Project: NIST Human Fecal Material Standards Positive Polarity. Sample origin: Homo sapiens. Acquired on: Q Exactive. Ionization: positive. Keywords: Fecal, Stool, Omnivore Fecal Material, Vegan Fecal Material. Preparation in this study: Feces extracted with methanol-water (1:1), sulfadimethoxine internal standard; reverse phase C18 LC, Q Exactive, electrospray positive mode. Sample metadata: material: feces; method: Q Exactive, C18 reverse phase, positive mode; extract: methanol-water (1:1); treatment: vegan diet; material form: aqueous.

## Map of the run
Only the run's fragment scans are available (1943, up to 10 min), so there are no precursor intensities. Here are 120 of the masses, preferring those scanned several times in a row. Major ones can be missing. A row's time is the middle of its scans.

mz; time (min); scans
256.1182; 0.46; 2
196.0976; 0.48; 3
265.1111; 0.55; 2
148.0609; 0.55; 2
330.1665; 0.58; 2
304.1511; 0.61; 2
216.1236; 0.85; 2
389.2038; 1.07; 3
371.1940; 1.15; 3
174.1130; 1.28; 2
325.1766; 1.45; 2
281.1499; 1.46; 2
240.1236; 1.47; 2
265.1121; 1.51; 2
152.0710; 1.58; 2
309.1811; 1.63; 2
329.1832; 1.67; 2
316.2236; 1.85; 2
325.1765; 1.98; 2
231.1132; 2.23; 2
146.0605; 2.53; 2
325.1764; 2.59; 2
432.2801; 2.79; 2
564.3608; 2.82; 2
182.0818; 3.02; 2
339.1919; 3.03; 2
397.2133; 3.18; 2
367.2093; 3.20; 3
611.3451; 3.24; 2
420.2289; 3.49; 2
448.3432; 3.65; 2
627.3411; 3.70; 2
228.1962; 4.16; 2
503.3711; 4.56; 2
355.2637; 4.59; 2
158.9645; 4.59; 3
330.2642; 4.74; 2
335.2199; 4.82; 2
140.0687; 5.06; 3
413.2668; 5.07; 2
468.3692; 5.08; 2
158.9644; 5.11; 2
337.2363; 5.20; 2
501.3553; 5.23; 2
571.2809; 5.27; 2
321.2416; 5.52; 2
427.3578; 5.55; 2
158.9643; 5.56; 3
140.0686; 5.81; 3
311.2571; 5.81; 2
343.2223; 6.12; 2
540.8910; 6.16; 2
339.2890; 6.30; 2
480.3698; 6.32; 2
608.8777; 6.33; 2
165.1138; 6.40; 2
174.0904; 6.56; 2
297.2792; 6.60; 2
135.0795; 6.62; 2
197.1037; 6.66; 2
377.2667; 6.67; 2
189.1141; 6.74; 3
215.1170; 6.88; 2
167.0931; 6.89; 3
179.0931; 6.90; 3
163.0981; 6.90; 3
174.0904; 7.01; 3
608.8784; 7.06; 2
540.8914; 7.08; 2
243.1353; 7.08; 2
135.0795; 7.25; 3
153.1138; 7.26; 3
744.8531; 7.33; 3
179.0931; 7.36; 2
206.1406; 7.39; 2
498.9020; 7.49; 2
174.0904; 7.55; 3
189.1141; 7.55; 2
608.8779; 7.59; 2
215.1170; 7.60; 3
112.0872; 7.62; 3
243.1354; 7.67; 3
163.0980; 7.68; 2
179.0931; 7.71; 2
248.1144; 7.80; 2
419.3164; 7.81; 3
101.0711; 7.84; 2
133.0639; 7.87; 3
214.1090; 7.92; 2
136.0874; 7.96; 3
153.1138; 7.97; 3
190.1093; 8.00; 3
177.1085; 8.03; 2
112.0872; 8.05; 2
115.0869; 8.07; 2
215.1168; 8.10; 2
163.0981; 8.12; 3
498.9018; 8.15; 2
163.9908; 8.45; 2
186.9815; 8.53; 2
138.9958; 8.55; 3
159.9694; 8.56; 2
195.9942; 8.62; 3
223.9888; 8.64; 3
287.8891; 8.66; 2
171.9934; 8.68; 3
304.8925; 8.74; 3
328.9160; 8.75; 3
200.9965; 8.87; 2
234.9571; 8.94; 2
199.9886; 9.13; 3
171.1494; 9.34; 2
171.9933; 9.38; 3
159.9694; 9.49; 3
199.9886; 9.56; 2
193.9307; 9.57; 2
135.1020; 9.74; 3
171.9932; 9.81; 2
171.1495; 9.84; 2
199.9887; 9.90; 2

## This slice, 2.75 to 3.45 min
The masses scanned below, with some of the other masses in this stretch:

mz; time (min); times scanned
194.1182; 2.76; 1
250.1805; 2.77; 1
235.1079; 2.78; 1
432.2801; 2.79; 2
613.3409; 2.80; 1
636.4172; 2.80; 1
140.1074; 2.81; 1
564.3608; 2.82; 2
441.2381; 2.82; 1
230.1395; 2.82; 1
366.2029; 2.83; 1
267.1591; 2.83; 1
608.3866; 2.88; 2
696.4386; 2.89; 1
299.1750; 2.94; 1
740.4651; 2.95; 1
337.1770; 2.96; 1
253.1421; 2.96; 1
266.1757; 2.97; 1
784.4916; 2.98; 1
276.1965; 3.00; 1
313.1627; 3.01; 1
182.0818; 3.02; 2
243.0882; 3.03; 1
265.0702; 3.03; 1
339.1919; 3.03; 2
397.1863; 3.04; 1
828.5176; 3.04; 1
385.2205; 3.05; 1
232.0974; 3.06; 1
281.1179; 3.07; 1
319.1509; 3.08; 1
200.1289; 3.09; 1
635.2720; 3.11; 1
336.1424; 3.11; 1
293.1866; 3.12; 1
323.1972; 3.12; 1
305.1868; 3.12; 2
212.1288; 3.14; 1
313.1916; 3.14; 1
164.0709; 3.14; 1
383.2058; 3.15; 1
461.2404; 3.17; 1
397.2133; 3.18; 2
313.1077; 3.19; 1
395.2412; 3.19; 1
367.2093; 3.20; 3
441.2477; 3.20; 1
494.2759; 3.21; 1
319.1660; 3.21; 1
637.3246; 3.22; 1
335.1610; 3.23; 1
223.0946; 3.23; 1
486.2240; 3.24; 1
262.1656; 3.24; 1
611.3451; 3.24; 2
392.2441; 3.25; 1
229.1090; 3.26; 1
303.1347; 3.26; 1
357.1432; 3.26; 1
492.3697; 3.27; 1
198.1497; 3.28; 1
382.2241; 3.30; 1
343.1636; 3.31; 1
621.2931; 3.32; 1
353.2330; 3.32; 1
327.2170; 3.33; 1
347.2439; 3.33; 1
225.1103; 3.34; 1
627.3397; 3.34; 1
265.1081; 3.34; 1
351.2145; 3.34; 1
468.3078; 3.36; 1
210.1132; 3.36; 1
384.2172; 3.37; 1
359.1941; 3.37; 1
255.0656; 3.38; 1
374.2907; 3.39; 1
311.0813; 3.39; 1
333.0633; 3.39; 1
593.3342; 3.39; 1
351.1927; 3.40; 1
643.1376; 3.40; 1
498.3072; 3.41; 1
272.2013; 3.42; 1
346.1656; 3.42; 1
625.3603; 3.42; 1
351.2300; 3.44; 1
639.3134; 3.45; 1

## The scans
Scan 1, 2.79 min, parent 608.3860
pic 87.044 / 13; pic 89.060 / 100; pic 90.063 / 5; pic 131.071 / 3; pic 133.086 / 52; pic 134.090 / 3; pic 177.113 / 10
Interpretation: Level 3: C26H54O14 | [M+NH4]+ | HO-PEG13-OH or isomer | OCCOCCOCCOCCOCCOCCOCCOCCOCCOCCOCCOCCOCCO.
Peak formulas, by exact mass:
- 177.113 = C8H17O4+
- 133.086 = C6H13O3+
- 89.060 = C4H9O2+
- 87.044 = C4H7O2+

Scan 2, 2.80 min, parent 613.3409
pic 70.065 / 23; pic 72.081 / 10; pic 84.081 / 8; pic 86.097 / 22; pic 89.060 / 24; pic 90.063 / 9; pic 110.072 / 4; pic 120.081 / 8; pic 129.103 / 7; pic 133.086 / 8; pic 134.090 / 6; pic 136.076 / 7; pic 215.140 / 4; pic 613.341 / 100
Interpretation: Appears at about the same time as scan 1, and the two masses fit one molecule, C26H54O14, as [M+NH4]+ there and [M+Na]+ here. Without that clue: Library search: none. No confident formula. Low-mass fragments fit 136.076 C8H10NO+, 133.086 C6H13O3+, 129.103 C6H13N2O+, 120.081 C8H10N+, 110.072 C5H8N3+, 89.060 C4H9O2+, 86.097 C5H12N+, 84.081 C5H10N+, 72.081 C4H10N+, 70.065 C4H8N+. Often a marker: 136.076 (tyrosine immonium), 133.086 (polyethylene glycol unit), 120.081 (phenylalanine immonium); isomers are possible.

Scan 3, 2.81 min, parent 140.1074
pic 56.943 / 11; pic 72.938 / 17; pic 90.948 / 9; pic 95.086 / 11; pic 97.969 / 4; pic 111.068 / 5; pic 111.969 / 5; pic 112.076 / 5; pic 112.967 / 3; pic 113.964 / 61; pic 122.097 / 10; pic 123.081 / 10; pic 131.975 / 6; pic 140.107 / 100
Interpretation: Ion formula probably C8H14NO+.

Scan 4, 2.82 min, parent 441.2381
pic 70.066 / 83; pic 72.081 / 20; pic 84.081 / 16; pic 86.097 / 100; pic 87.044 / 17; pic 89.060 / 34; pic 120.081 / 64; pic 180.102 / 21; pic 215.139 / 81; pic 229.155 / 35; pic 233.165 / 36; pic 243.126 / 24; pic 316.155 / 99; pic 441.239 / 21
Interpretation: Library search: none. Ranked ion formulas (unconfirmed): C25H33N2O5+, score 0.35. Low-mass fragments fit 120.081 C8H10N+, 89.060 C4H9O2+, 87.044 C4H7O2+, 86.097 C5H12N+, 84.081 C5H10N+, 72.081 C4H10N+, 70.066 C4H8N+. Often a marker: 120.081 (phenylalanine immonium), 89.060 (polyethylene glycol unit), 86.097 (leucine or isoleucine immonium); isomers are possible.

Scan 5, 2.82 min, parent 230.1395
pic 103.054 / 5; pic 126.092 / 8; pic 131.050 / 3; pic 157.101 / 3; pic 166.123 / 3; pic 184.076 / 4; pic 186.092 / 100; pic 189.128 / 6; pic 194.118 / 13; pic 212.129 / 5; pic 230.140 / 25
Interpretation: The ion is C11H20NO4+. A better scan would help confirm this. Some main peaks are unassigned, so the spectrum may be mixed.

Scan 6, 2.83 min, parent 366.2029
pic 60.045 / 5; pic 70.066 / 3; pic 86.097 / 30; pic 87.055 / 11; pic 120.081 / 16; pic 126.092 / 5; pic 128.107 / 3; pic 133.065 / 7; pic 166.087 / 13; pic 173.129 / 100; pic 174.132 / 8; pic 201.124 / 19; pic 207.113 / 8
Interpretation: [M+H]+ of C18H27N3O5; a weak lead is Ser-Leu-Phe, CC(C)CC(NC(=O)C(N)CO)C(=O)NC(Cc1ccccc1)C(=O)O or something close to it. Likely class: Polypeptides.
Ranked candidates for C18H27N3O5 [M+H]+:
- 0.26 Ser-Leu-Phe, CC(C)CC(NC(=O)C(N)CO)C(=O)NC(Cc1ccccc1)C(=O)O
- 0.07 Ser-Ile-Phe, CCC(C)C(NC(=O)C(N)CO)C(=O)NC(Cc1ccccc1)C(=O)O
- 0.67 none of these
Peak formulas, by exact mass:
- 207.113 = C11H15N2O2+ (C7H13NO3 lost)
- 201.124 = C9H17N2O3+ (C9H11NO2 lost)
- 173.129 = C8H17N2O2+ (C10H11NO3 lost)
- 166.087 = C9H12NO2+
- 133.065 = C9H9O+
- 126.092 = C7H12NO+
- 120.081 = C8H10N+
- 87.055 = C3H7N2O+
- 86.097 = C5H12N+
- 60.045 = C2H6NO+

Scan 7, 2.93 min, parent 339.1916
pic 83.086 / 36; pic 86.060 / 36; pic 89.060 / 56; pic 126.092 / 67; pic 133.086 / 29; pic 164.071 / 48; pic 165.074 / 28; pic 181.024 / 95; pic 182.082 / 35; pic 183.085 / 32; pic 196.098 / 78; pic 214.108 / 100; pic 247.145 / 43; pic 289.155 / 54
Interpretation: Ion formula probably C17H27N2O5+. Another ion of the same compound would help confirm this.
Peak formulas, by exact mass:
- 289.155 = C16H21N2O3+
- 247.145 = C14H19N2O2+ (C3H8O3 lost)
- 214.108 = C10H16NO4+ (C7H11NO lost)
- 196.098 = C10H14NO3+ (C7H13NO2 lost)
- 182.082 = C9H12NO3+ (C8H15NO2 lost)
- 181.024 = C7H5N2O4+ (C10H22O lost)
- 164.071 = C9H10NO2+ (C8H17NO3 lost)
- 126.092 = C7H12NO+
- 86.060 = C4H8NO+
- 83.086 = C6H11+

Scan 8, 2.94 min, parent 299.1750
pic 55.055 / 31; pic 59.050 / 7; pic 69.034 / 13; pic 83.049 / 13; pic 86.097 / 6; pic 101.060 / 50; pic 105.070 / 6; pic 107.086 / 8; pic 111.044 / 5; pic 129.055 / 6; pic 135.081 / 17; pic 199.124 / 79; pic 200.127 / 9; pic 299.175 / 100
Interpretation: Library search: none. Ranked ion formulas (unconfirmed): C18H23N2O2+, score 0.15. Low-mass fragments fit 135.081 C9H11O+, 111.044 C6H7O2+, 107.086 C8H11+, 105.070 C8H9+, 101.060 C5H9O2+, 86.097 C5H12N+, 83.049 C5H7O+, 69.034 C4H5O+, 59.050 C3H7O+, 55.055 C4H7+.

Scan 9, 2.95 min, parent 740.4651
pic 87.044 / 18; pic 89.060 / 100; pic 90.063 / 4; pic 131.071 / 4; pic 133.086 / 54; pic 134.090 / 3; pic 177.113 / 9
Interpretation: Likely HO-PEG16-OH, OCCOCCOCCOCCOCCOCCOCCOCCOCCOCCOCCOCCOCCOCCOCCOCCO (C32H66O17, [M+NH4]+). Likely class: Organooxygen compounds.
Ranked candidates for C32H66O17 [M+NH4]+:
- 0.84 HO-PEG16-OH, OCCOCCOCCOCCOCCOCCOCCOCCOCCOCCOCCOCCOCCOCCOCCOCCO
- 0.16 none of these
Peak formulas, by exact mass:
- 177.113 = C8H17O4+
- 133.086 = C6H13O3+
- 131.071 = C6H11O3+
- 89.060 = C4H9O2+
- 87.044 = C4H7O2+

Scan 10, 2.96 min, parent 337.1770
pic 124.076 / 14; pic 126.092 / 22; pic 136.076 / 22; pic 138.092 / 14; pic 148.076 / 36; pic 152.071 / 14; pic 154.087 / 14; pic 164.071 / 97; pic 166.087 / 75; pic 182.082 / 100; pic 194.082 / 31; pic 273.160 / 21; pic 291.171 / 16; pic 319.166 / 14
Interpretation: Ion C17H25N2O5+, likely [M+H]+ of C17H24N2O5; structure open.
Peak formulas, by exact mass:
- 319.166 = C17H23N2O4+ (H2O lost)
- 291.171 = C16H23N2O3+ (CH2O2 lost)
- 273.160 = C16H21N2O2+ (CH2O2 + H2O lost)
- 194.082 = C10H12NO3+ (C7H13NO2 lost)
- 182.082 = C9H12NO3+ (C8H13NO2 lost)
- 166.087 = C9H12NO2+ (C8H13NO3 lost)
- 164.071 = C9H10NO2+ (C8H15NO3 lost)
- 154.087 = C8H12NO2+ (C9H13NO3 lost)
- 152.071 = C8H10NO2+ (C9H15NO3 lost)
- 148.076 = C9H10NO+ (C8H15NO4 lost)
- 138.092 = C8H12NO+ (C9H13NO4 lost)
- 136.076 = C8H10NO+
- 126.092 = C7H12NO+
- 124.076 = C7H10NO+

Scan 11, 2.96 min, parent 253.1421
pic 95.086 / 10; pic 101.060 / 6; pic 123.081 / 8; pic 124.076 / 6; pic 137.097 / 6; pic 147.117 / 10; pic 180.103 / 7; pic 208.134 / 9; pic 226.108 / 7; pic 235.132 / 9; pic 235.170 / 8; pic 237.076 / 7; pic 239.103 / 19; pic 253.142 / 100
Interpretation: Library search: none. No confident formula. Precursor loses H2O to 235.132. Low-mass fragments fit 147.117 C11H15+, 123.081 C8H11O+, 101.060 C5H9O2+, 95.086 C7H11+.

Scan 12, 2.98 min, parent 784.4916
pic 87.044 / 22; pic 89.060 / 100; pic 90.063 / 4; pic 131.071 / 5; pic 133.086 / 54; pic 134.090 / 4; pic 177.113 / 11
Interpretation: Likely HO-PEG17-OH, OCCOCCOCCOCCOCCOCCOCCOCCOCCOCCOCCOCCOCCOCCOCCOCCOCCO (C34H70O18, [M+NH4]+). Likely class: Organooxygen compounds.
Ranked candidates for C34H70O18 [M+NH4]+:
- 0.87 HO-PEG17-OH, OCCOCCOCCOCCOCCOCCOCCOCCOCCOCCOCCOCCOCCOCCOCCOCCOCCO
- 0.13 none of these
Peak formulas, by exact mass:
- 177.113 = C8H17O4+
- 133.086 = C6H13O3+
- 131.071 = C6H11O3+
- 89.060 = C4H9O2+
- 87.044 = C4H7O2+

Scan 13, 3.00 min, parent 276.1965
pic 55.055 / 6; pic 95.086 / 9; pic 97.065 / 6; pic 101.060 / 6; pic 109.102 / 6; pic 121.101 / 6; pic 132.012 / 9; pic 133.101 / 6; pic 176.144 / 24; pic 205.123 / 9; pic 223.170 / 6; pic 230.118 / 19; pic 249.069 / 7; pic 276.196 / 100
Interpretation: Ion formula probably C17H26NO2+. A better scan would help confirm this.
Peak formulas, by exact mass:
- 276.196 = C17H26NO2+ precursor
- 223.170 = C14H23O2+ (C3H3N lost)
- 205.123 = C13H17O2+ (C4H9N lost)
- 176.144 = C12H18N+ (C5H8O2 lost)
- 133.101 = C10H13+ (C7H13NO2 lost)
- 121.101 = C9H13+ (C8H13NO2 lost)
- 109.102 = C8H13+ (C9H13NO2 lost)
- 101.060 = C5H9O2+ (C12H17N lost)
- 97.065 = C6H9O+ (C11H17NO lost)
- 95.086 = C7H11+ (C10H15NO2 lost)
- 55.055 = C4H7+

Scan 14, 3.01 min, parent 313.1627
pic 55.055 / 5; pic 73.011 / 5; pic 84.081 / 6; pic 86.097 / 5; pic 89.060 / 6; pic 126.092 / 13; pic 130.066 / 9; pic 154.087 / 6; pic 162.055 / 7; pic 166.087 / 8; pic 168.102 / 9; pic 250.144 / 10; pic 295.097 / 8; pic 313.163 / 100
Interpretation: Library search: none. No confident formula. Low-mass fragments fit 168.102 C9H14NO2+, 166.087 C9H12NO2+, 154.087 C8H12NO2+, 130.066 C9H8N+, 126.092 C7H12NO+, 89.060 C4H9O2+, 86.097 C5H12N+, 84.081 C5H10N+, 55.055 C4H7+. Often a marker: 130.066 (indole methylene), 89.060 (polyethylene glycol unit), 86.097 (leucine or isoleucine immonium); isomers are possible.

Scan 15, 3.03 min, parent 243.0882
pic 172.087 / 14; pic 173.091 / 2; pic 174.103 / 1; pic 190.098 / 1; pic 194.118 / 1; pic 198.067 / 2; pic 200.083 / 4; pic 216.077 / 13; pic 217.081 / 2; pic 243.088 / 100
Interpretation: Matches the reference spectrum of lumichrome. Formula C12H10N4O2, ion [M+H]+, structure Cc1cc2nc3nc(O)nc(O)c3nc2cc1C. Compound class: Organoheterocyclic compounds > Pteridines and derivatives.
Peak formulas, by exact mass:
- 243.088 = C12H11N4O2+ precursor
- 216.077 = C11H10N3O2+ (HCN lost)
- 200.083 = C11H10N3O+ (HNCO lost)
- 198.067 = C11H8N3O+ (CH3NO lost)
- 172.087 = C10H10N3+ (C2HNO2 lost)

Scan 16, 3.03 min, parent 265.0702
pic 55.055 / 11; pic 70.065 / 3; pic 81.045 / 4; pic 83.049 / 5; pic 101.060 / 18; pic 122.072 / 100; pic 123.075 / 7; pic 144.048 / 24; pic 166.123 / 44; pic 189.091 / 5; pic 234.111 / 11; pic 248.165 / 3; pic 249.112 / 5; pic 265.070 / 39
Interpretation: Appears at about the same time as scan 15, and the two masses fit one molecule, C12H10N4O2, as [M+H]+ there and [M+Na]+ here. Likely lumichrome, Cc1cc2nc3[nH]c(=O)[nH]c(=O)c3nc2cc1C (C12H10N4O2, [M+Na]+). Likely class: Pteridines and derivatives. Another ion of the same compound would help confirm this.
Peak formulas, by exact mass:
- 265.070 = C12H10N4NaO2+ precursor
- 122.072 = C6H8N3+ (C6H2NNaO2 lost)
- 83.049 = C5H7O+ (C7H3N4NaO lost)
- 55.055 = C4H7+

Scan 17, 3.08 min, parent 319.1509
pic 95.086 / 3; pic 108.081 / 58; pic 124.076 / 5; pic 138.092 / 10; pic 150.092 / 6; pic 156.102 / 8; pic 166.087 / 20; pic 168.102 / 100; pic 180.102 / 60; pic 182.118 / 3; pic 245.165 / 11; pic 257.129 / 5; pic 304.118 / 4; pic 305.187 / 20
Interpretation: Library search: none. Ranked ion formulas (unconfirmed): C13H23N2O7+, score 0.11. Low-mass fragments fit 156.102 C8H14NO2+, 150.092 C9H12NO+, 138.092 C8H12NO+, 124.076 C7H10NO+, 108.081 C7H10N+.

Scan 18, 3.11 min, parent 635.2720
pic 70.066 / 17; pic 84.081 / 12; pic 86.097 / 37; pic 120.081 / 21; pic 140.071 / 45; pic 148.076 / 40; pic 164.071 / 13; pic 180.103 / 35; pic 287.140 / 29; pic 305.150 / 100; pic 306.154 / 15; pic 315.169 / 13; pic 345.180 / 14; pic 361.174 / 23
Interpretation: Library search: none. No confident formula. Low-mass fragments fit 140.071 C7H10NO2+, 120.081 C8H10N+, 86.097 C5H12N+, 84.081 C5H10N+, 70.066 C4H8N+. Often a marker: 120.081 (phenylalanine immonium), 86.097 (leucine or isoleucine immonium), 70.066 (proline immonium); isomers are possible.

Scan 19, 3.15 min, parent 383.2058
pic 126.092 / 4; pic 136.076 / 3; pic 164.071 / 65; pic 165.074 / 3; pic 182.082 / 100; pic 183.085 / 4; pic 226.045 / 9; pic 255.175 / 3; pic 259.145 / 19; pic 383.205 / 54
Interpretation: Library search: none. Ranked ion formulas (unconfirmed): C14H32N4O6P+, score 0.67. Top candidate: [M+H]+ of C14H31N4O6P. Assuming C14H32N4O6P+: assigned product ions: 182.082 C9H12NO3+, 164.071 C9H10NO2+, 126.092 C7H12NO+.

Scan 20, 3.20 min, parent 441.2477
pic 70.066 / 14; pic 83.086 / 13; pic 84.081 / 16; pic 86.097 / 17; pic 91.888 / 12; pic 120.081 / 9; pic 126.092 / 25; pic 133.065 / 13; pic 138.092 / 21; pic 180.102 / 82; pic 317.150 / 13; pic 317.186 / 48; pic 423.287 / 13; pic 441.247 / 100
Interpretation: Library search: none. No confident formula. Low-mass fragments fit 138.092 C8H12NO+, 126.092 C7H12NO+, 120.081 C8H10N+, 86.097 C5H12N+, 84.081 C5H10N+, 83.086 C6H11+, 70.066 C4H8N+. Often a marker: 86.097 (leucine or isoleucine immonium), 84.081 (lysine or pipecolate immonium), 70.066 (proline immonium); isomers are possible.

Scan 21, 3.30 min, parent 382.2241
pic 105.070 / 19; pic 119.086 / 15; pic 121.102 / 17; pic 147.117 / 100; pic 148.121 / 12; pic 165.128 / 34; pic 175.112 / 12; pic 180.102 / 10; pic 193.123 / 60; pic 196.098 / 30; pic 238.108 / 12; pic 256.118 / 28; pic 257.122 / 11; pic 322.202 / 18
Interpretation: Ion C20H32NO6+, likely [M+H]+ of C20H31NO6; structure open.
Peak formulas, by exact mass:
- 322.202 = C18H28NO4+ (C2H4O2 lost)
- 256.118 = C12H18NO5+ (C8H14O lost)
- 238.108 = C12H16NO4+ (C8H16O2 lost)
- 196.098 = C10H14NO3+ (C10H18O3 lost)
- 193.123 = C12H17O2+ (C8H15NO4 lost)
- 180.102 = C10H14NO2+
- 175.112 = C12H15O+
- 165.128 = C11H17O+
- 147.117 = C11H15+
- 121.102 = C9H13+
- 119.086 = C9H11+
- 105.070 = C8H9+

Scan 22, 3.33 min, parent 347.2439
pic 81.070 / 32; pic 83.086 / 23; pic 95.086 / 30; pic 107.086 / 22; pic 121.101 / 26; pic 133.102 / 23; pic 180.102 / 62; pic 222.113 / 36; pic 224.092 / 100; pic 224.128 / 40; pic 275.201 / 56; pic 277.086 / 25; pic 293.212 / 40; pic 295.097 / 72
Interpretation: Ion C18H35O6+, likely [M+H]+ of C18H34O6; structure open.
Peak formulas, by exact mass:
- 293.212 = C18H29O3+ (3 H2O lost)
- 275.201 = C18H27O2+
- 133.102 = C10H13+
- 121.101 = C9H13+
- 107.086 = C8H11+
- 95.086 = C7H11+
- 83.086 = C6H11+
- 81.070 = C6H9+

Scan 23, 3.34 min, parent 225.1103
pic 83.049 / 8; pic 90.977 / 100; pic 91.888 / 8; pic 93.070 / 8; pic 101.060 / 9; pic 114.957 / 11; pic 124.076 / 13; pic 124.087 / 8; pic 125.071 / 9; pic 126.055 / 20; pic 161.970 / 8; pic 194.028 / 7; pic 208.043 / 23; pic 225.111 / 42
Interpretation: Ion formula probably C10H18NaO4+. This spectrum alone may not be enough to confirm it. Some main peaks are unassigned, so the spectrum may be mixed.

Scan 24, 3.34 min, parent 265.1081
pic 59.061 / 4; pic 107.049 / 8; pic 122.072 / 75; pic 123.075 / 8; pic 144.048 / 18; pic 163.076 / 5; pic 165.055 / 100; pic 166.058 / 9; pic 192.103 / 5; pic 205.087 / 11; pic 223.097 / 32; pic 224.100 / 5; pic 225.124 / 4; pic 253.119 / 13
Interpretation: Ion formula probably C14H17O5+.
Peak formulas, by exact mass:
- 223.097 = C12H15O4+ (C2H2O lost)
- 205.087 = C12H13O3+ (C2H4O2 lost)
- 165.055 = C9H9O3+ (C5H8O2 lost)
- 163.076 = C10H11O2+ (C4H6O3 lost)
- 107.049 = C7H7O+ (C7H10O4 lost)

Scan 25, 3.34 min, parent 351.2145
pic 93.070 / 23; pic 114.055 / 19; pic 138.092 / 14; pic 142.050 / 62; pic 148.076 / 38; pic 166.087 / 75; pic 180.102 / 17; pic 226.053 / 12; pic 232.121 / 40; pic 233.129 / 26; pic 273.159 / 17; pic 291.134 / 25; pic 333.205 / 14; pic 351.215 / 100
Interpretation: Ion formula probably C18H32NaO5+. This spectrum alone may not be enough to confirm it. Some main peaks are unassigned, so the spectrum may be mixed.

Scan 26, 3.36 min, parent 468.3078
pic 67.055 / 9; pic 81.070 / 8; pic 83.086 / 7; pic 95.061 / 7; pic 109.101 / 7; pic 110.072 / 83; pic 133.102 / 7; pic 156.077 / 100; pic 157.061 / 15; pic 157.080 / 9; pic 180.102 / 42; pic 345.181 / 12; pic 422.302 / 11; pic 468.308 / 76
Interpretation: Ion C24H42N3O6+, likely [M+H]+ of C24H41N3O6; structure open. Likely class: Carboxylic acids and derivatives.
Ranked candidates for C24H41N3O6 [M+H]+:
- 0.13 CCCCCCCCC1OOC(CCCCCCCC(=O)NC(Cc2cnc[nH]2)C(=O)O)O1 (in silico)
- 0.87 none of these
Peak formulas, by exact mass:
- 468.308 = C24H42N3O6+ precursor
- 422.302 = C23H40N3O4+ (CH2O2 lost)
- 180.102 = C10H14NO2+
- 157.061 = C6H9N2O3+
- 156.077 = C6H10N3O2+
- 133.102 = C10H13+
- 110.072 = C5H8N3+
- 109.101 = C8H13+
- 95.061 = C5H7N2+
- 83.086 = C6H11+
- 81.070 = C6H9+
- 67.055 = C5H7+

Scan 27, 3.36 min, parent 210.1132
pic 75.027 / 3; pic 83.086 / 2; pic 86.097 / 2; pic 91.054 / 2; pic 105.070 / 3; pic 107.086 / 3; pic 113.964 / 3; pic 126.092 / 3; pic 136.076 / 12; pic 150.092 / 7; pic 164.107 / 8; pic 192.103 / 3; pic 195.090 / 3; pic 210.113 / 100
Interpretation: The ion is C11H16NO3+. A better scan would help confirm this.
Peak formulas, by exact mass:
- 210.113 = C11H16NO3+ precursor
- 195.090 = C10H13NO3+•
- 192.103 = C11H14NO2+ (H2O lost)
- 164.107 = C10H14NO+ (CH2O2 lost)
- 150.092 = C9H12NO+ (C2H4O2 lost)
- 136.076 = C8H10NO+ (C3H6O2 lost)
- 126.092 = C7H12NO+ (C4H4O2 lost)
- 107.086 = C8H11+ (C3H5NO3 lost)
- 105.070 = C8H9+ (C3H7NO3 lost)
- 91.054 = C7H7+ (C4H9NO3 lost)
- 86.097 = C5H12N+ (C6H4O3 lost)
- 83.086 = C6H11+ (C5H5NO3 lost)

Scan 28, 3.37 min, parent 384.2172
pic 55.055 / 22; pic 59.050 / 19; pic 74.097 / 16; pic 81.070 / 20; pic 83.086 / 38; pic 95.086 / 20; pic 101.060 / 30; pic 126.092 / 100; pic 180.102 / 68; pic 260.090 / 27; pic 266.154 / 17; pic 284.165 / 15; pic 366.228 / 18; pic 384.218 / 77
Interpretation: Ion formula probably C23H30NO4+.
Peak formulas, by exact mass:
- 384.218 = C23H30NO4+ precursor
- 284.165 = C18H22NO2+ (C5H8O2 lost)
- 266.154 = C18H20NO+ (C5H10O3 lost)
- 180.102 = C10H14NO2+
- 126.092 = C7H12NO+
- 101.060 = C5H9O2+
- 95.086 = C7H11+
- 83.086 = C6H11+
- 81.070 = C6H9+
- 74.097 = C4H12N+
- 59.050 = C3H7O+
- 55.055 = C4H7+

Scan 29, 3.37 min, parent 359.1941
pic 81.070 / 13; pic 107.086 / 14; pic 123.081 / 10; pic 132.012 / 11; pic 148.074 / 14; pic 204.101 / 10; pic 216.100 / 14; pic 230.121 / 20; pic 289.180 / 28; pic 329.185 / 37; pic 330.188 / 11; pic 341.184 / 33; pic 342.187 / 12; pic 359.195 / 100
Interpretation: Ion formula probably C18H28N2NaO4+. Another ion of the same compound would help confirm this.
Peak formulas, by exact mass:
- 359.195 = C18H28N2NaO4+ precursor
- 341.184 = C18H26N2NaO3+ (H2O lost)
- 329.185 = C17H26N2NaO3+ (CH2O lost)
- 289.180 = C18H25O3+ (H3N2NaO lost)
- 216.100 = C11H15NNaO2+ (C7H13NO2 lost)
- 204.101 = C10H15NNaO2+ (C8H13NO2 lost)
- 148.074 = C7H11NNaO+
- 123.081 = C8H11O+
- 107.086 = C8H11+
- 81.070 = C6H9+

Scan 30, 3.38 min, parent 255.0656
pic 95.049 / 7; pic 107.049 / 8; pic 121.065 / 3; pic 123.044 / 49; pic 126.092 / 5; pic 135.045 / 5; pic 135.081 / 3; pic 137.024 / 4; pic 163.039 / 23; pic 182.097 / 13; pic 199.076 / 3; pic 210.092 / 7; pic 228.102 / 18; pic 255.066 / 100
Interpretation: [M+H]+ of C15H10O4; a weak lead is Hispidol, O=C1C(=Cc2ccc(O)cc2)Oc2cc(O)ccc21 or something close to it.
Ranked candidates for C15H10O4 [M+H]+:
- 0.15 Hispidol, O=C1C(=Cc2ccc(O)cc2)Oc2cc(O)ccc21
- 0.03 Daidzein, O=c1c(-c2ccc(O)cc2)coc2cc(O)ccc12
- 0.82 none of these
Peak formulas, by exact mass:
- 255.066 = C15H11O4+ precursor
- 199.076 = C13H11O2+ (C2O2 lost)
- 163.039 = C9H7O3+ (C6H4O lost)
- 137.024 = C7H5O3+ (C8H6O lost)
- 135.045 = C8H7O2+ (C7H4O2 lost)
- 123.044 = C7H7O2+ (C8H4O2 lost)
- 107.049 = C7H7O+ (C8H4O3 lost)

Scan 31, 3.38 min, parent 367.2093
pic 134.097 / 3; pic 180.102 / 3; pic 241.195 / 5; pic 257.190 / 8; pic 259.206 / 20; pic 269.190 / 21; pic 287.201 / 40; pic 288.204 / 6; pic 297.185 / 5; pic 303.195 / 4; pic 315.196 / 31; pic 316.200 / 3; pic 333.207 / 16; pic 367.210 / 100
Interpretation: Ion formula probably C18H32NaO6+. A better scan would help confirm this.

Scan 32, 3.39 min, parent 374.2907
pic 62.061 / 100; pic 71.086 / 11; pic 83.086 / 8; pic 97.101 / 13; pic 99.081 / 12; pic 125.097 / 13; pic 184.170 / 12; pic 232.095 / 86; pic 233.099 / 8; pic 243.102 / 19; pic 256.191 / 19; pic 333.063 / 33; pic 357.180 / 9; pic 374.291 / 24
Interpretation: Ion formula probably C20H40NO5+.
Peak formulas, by exact mass:
- 374.291 = C20H40NO5+ precursor
- 256.191 = C14H26NO3+ (C6H14O2 lost)
- 184.170 = C11H22NO+ (C9H18O4 lost)
- 125.097 = C8H13O+
- 99.081 = C6H11O+
- 97.101 = C7H13+
- 83.086 = C6H11+
- 71.086 = C5H11+
- 62.061 = C2H8NO+

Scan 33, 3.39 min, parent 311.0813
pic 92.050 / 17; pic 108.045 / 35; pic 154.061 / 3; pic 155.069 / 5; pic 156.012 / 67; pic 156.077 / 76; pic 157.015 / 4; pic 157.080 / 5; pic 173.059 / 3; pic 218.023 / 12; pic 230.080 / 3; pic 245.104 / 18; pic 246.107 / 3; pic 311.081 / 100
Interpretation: Level 2: Sulfadimethoxine | C12H14N4O4S | [M+H]+ | COc1cc(NS(=O)(=O)c2ccc(N)cc2)nc(OC)n1 The isomer Sulfadoxine (COc1ncnc(NS(=O)(=O)c2ccc(N)cc2)c1OC) fits about as well. Belongs to Benzenoids > Benzene and substituted derivatives.
Peak formulas, by exact mass:
- 311.081 = C12H15N4O4S+ precursor
- 245.104 = C12H13N4O2+ (H2O2S lost)
- 218.023 = C6H8N3O4S+ (C6H7N lost)
- 156.077 = C6H10N3O2+ (C6H5NO2S lost)
- 156.012 = C6H6NO2S+ (C6H9N3O2 lost)
- 154.061 = C6H8N3O2+ (C6H7NO2S lost)
- 108.045 = C6H6NO+
- 92.050 = C6H6N+

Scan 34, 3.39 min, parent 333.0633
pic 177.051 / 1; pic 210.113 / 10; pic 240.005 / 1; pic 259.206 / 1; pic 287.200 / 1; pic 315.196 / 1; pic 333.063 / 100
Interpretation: Elutes with scan 33, and together they fit one molecule, C12H14N4O4S, as [M+H]+ there and [M+Na]+ here. That would make the ion C12H14N4NaO4S+.

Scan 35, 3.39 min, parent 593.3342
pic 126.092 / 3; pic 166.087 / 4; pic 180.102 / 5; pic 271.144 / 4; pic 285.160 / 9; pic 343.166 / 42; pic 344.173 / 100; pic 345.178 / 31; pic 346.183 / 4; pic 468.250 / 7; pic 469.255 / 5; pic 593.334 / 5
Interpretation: Ion C33H45N4O6+, likely [M+H]+ of C33H44N4O6; structure open. Likely class: Tetrapyrroles and derivatives.
Ranked candidates for C33H44N4O6 [M+H]+:
- 0.16 CCC1=C(C)C(Cc2[nH]c(C=C3N=C(CC4NC(=O)C(C)C4CC)C(C)=C3CCC(=O)O)c(CCC(=O)O)c2C)NC1=O (in silico)
- 0.84 none of these
Peak formulas, by exact mass:
- 593.334 = C33H45N4O6+ precursor
- 468.250 = C26H34N3O5+ (C7H11NO lost)
- 344.173 = C19H24N2O4+•
- 343.166 = C19H23N2O4+
- 285.160 = C17H21N2O2+
- 271.144 = C16H19N2O2+
- 180.102 = C10H14NO2+
- 166.087 = C9H12NO2+

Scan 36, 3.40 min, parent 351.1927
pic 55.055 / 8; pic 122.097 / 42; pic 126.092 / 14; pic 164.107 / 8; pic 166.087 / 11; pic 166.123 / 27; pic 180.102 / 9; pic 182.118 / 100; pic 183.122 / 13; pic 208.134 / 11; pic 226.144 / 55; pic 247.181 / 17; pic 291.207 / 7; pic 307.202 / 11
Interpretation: Ion formula probably C18H27N2O5+. A better scan would help confirm this.
Peak formulas, by exact mass:
- 307.202 = C17H27N2O3+ (CO2 lost)
- 247.181 = C15H23N2O+ (C3H4O4 lost)
- 226.144 = C12H20NO3+ (C6H7NO2 lost)
- 208.134 = C12H18NO2+ (C6H9NO3 lost)
- 182.118 = C10H16NO2+ (C8H11NO3 lost)
- 180.102 = C10H14NO2+ (C8H13NO3 lost)
- 166.123 = C10H16NO+ (C8H11NO4 lost)
- 166.087 = C9H12NO2+ (C9H15NO3 lost)
- 164.107 = C10H14NO+ (C8H13NO4 lost)
- 126.092 = C7H12NO+
- 122.097 = C8H12N+
- 55.055 = C4H7+

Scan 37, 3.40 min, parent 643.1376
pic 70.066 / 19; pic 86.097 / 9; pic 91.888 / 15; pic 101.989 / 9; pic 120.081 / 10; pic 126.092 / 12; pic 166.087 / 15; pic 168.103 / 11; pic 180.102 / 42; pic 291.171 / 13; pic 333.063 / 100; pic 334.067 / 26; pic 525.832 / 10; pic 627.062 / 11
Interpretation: Elutes with scan 33, and together they fit one molecule, C12H14N4O4S, as [M+H]+ there and [2M+Na]+ here. So this ion is probably C24H28N8NaO8S2+.
Peak formulas, by exact mass:
- 126.092 = C7H12NO+
- 120.081 = C8H10N+
- 86.097 = C5H12N+
- 70.066 = C4H8N+

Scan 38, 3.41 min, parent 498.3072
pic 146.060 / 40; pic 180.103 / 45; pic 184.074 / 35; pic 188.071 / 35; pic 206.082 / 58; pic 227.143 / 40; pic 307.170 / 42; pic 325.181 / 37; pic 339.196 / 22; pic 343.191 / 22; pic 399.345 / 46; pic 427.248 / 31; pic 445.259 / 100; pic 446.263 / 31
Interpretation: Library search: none. No confident formula.

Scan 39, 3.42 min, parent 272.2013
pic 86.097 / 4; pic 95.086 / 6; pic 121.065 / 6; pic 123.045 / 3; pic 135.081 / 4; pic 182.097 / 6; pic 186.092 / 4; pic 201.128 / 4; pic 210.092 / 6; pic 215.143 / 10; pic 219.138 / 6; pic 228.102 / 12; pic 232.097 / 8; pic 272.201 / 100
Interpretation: Ion formula probably C18H26NO+.

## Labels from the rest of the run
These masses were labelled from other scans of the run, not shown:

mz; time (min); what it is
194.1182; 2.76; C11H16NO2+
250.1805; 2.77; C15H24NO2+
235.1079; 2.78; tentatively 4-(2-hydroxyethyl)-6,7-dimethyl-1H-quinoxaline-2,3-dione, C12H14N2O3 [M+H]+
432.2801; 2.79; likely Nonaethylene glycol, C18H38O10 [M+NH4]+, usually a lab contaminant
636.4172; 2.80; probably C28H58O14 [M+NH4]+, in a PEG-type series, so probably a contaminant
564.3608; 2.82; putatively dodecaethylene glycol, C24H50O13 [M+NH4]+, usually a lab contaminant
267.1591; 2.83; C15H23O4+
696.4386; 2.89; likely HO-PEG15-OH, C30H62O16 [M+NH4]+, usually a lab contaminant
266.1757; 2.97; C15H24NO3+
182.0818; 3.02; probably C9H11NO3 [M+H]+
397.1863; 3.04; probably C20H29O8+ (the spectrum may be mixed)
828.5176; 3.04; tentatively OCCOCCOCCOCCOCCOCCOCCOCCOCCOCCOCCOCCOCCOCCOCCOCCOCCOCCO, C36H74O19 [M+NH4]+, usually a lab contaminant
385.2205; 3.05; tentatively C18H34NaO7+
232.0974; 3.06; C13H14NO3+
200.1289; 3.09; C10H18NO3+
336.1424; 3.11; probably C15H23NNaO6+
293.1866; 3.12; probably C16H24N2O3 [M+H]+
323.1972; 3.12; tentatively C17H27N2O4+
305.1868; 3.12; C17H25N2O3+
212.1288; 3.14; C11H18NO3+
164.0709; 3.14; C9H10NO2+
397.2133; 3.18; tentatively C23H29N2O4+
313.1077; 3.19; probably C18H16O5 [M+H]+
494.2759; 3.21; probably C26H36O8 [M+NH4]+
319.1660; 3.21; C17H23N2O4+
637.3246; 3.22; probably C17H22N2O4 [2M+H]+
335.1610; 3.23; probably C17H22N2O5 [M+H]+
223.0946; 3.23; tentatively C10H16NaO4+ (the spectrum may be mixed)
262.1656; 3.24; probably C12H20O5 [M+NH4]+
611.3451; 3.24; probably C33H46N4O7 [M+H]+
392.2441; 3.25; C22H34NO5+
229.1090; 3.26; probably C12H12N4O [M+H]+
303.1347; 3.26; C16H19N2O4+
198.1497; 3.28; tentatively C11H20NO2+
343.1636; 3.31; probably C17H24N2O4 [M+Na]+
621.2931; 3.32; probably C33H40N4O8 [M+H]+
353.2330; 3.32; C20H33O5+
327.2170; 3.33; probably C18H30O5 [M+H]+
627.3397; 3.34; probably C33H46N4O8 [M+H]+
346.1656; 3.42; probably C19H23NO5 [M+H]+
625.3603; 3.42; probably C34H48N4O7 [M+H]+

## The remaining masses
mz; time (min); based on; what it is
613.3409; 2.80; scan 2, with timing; probably [M+Na]+ of the molecule that gives 608.3866 (tentatively HO-PEG13-OH or an isomer), usually a lab contaminant
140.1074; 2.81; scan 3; tentatively C8H14NO+
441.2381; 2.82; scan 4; unassigned
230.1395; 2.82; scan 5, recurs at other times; probably C11H20NO4+ (the spectrum may be mixed) (perhaps background, or a peak's tail)
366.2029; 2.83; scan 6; tentatively Ser-Leu-Phe or an isomer, C18H27N3O5 [M+H]+
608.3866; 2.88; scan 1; tentatively HO-PEG13-OH or an isomer, C26H54O14 [M+NH4]+, usually a lab contaminant
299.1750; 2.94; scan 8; unassigned
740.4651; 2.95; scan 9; likely HO-PEG16-OH, C32H66O17 [M+NH4]+, usually a lab contaminant
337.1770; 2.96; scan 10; probably C17H24N2O5 [M+H]+
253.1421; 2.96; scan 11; unassigned
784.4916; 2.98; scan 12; likely HO-PEG17-OH, C34H70O18 [M+NH4]+, usually a lab contaminant
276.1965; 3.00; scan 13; tentatively C17H26NO2+
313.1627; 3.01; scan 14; unassigned
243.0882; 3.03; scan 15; putatively lumichrome, C12H10N4O2 [M+H]+
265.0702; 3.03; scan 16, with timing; probably [M+Na]+ of the molecule that gives 243.0882 (putatively lumichrome)
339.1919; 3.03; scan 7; tentatively C17H27N2O5+
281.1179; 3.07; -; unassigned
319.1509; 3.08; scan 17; unassigned
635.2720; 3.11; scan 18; unassigned
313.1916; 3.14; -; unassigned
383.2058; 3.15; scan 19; unassigned
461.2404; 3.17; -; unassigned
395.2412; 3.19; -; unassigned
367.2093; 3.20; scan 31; tentatively C18H32NaO6+
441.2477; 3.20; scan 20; unassigned
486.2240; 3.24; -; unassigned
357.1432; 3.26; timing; probably [M+Na]+ of the molecule that gives 335.1610 (C17H22N2O5)
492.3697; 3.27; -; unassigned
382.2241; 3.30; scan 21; probably C20H31NO6 [M+H]+
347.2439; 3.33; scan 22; probably C18H34O6 [M+H]+
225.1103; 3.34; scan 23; tentatively C10H18NaO4+ (the spectrum may be mixed)
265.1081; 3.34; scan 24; tentatively C14H17O5+
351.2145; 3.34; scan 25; tentatively C18H32NaO5+ (the spectrum may be mixed)
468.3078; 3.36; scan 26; probably C24H41N3O6 [M+H]+
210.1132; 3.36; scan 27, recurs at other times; probably C11H16NO3+ (perhaps background, or a peak's tail)
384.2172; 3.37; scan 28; tentatively C23H30NO4+
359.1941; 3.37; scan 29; tentatively C18H28N2NaO4+
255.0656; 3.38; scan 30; tentatively Hispidol or an isomer, C15H10O4 [M+H]+
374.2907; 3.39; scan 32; tentatively C20H40NO5+
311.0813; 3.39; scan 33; putatively Sulfadimethoxine or an isomer, C12H14N4O4S [M+H]+, often an added standard
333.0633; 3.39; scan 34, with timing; probably [M+Na]+ of the molecule that gives 311.0813 (putatively Sulfadimethoxine or an isomer), often an added standard
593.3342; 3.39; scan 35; probably C33H44N4O6 [M+H]+
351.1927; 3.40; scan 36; tentatively C18H27N2O5+
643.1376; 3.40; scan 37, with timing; probably [2M+Na]+ of the molecule that gives 311.0813 (putatively Sulfadimethoxine or an isomer), often an added standard
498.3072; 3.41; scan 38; unassigned
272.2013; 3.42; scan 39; tentatively C18H26NO+
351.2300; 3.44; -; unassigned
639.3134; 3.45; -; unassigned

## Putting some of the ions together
- At 2.88 min, 2 masses probably come from one molecule, tentatively HO-PEG13-OH or an isomer (C26H54O14), usually a lab contaminant: 608.3866 [M+NH4]+ and 613.3409 [M+Na]+.
- At 3.03 min, 2 masses probably come from one molecule, putatively lumichrome (C12H10N4O2): 243.0882 [M+H]+ and 265.0702 [M+Na]+.
- At 3.23 min, 2 masses probably come from one molecule, C17H22N2O5: 335.1610 [M+H]+ and 357.1432 [M+Na]+.
- At 3.39 min, 3 masses probably come from one molecule, putatively Sulfadimethoxine or an isomer (C12H14N4O4S), often an added standard: 311.0813 [M+H]+, 333.0633 [M+Na]+ and 643.1376 [2M+Na]+.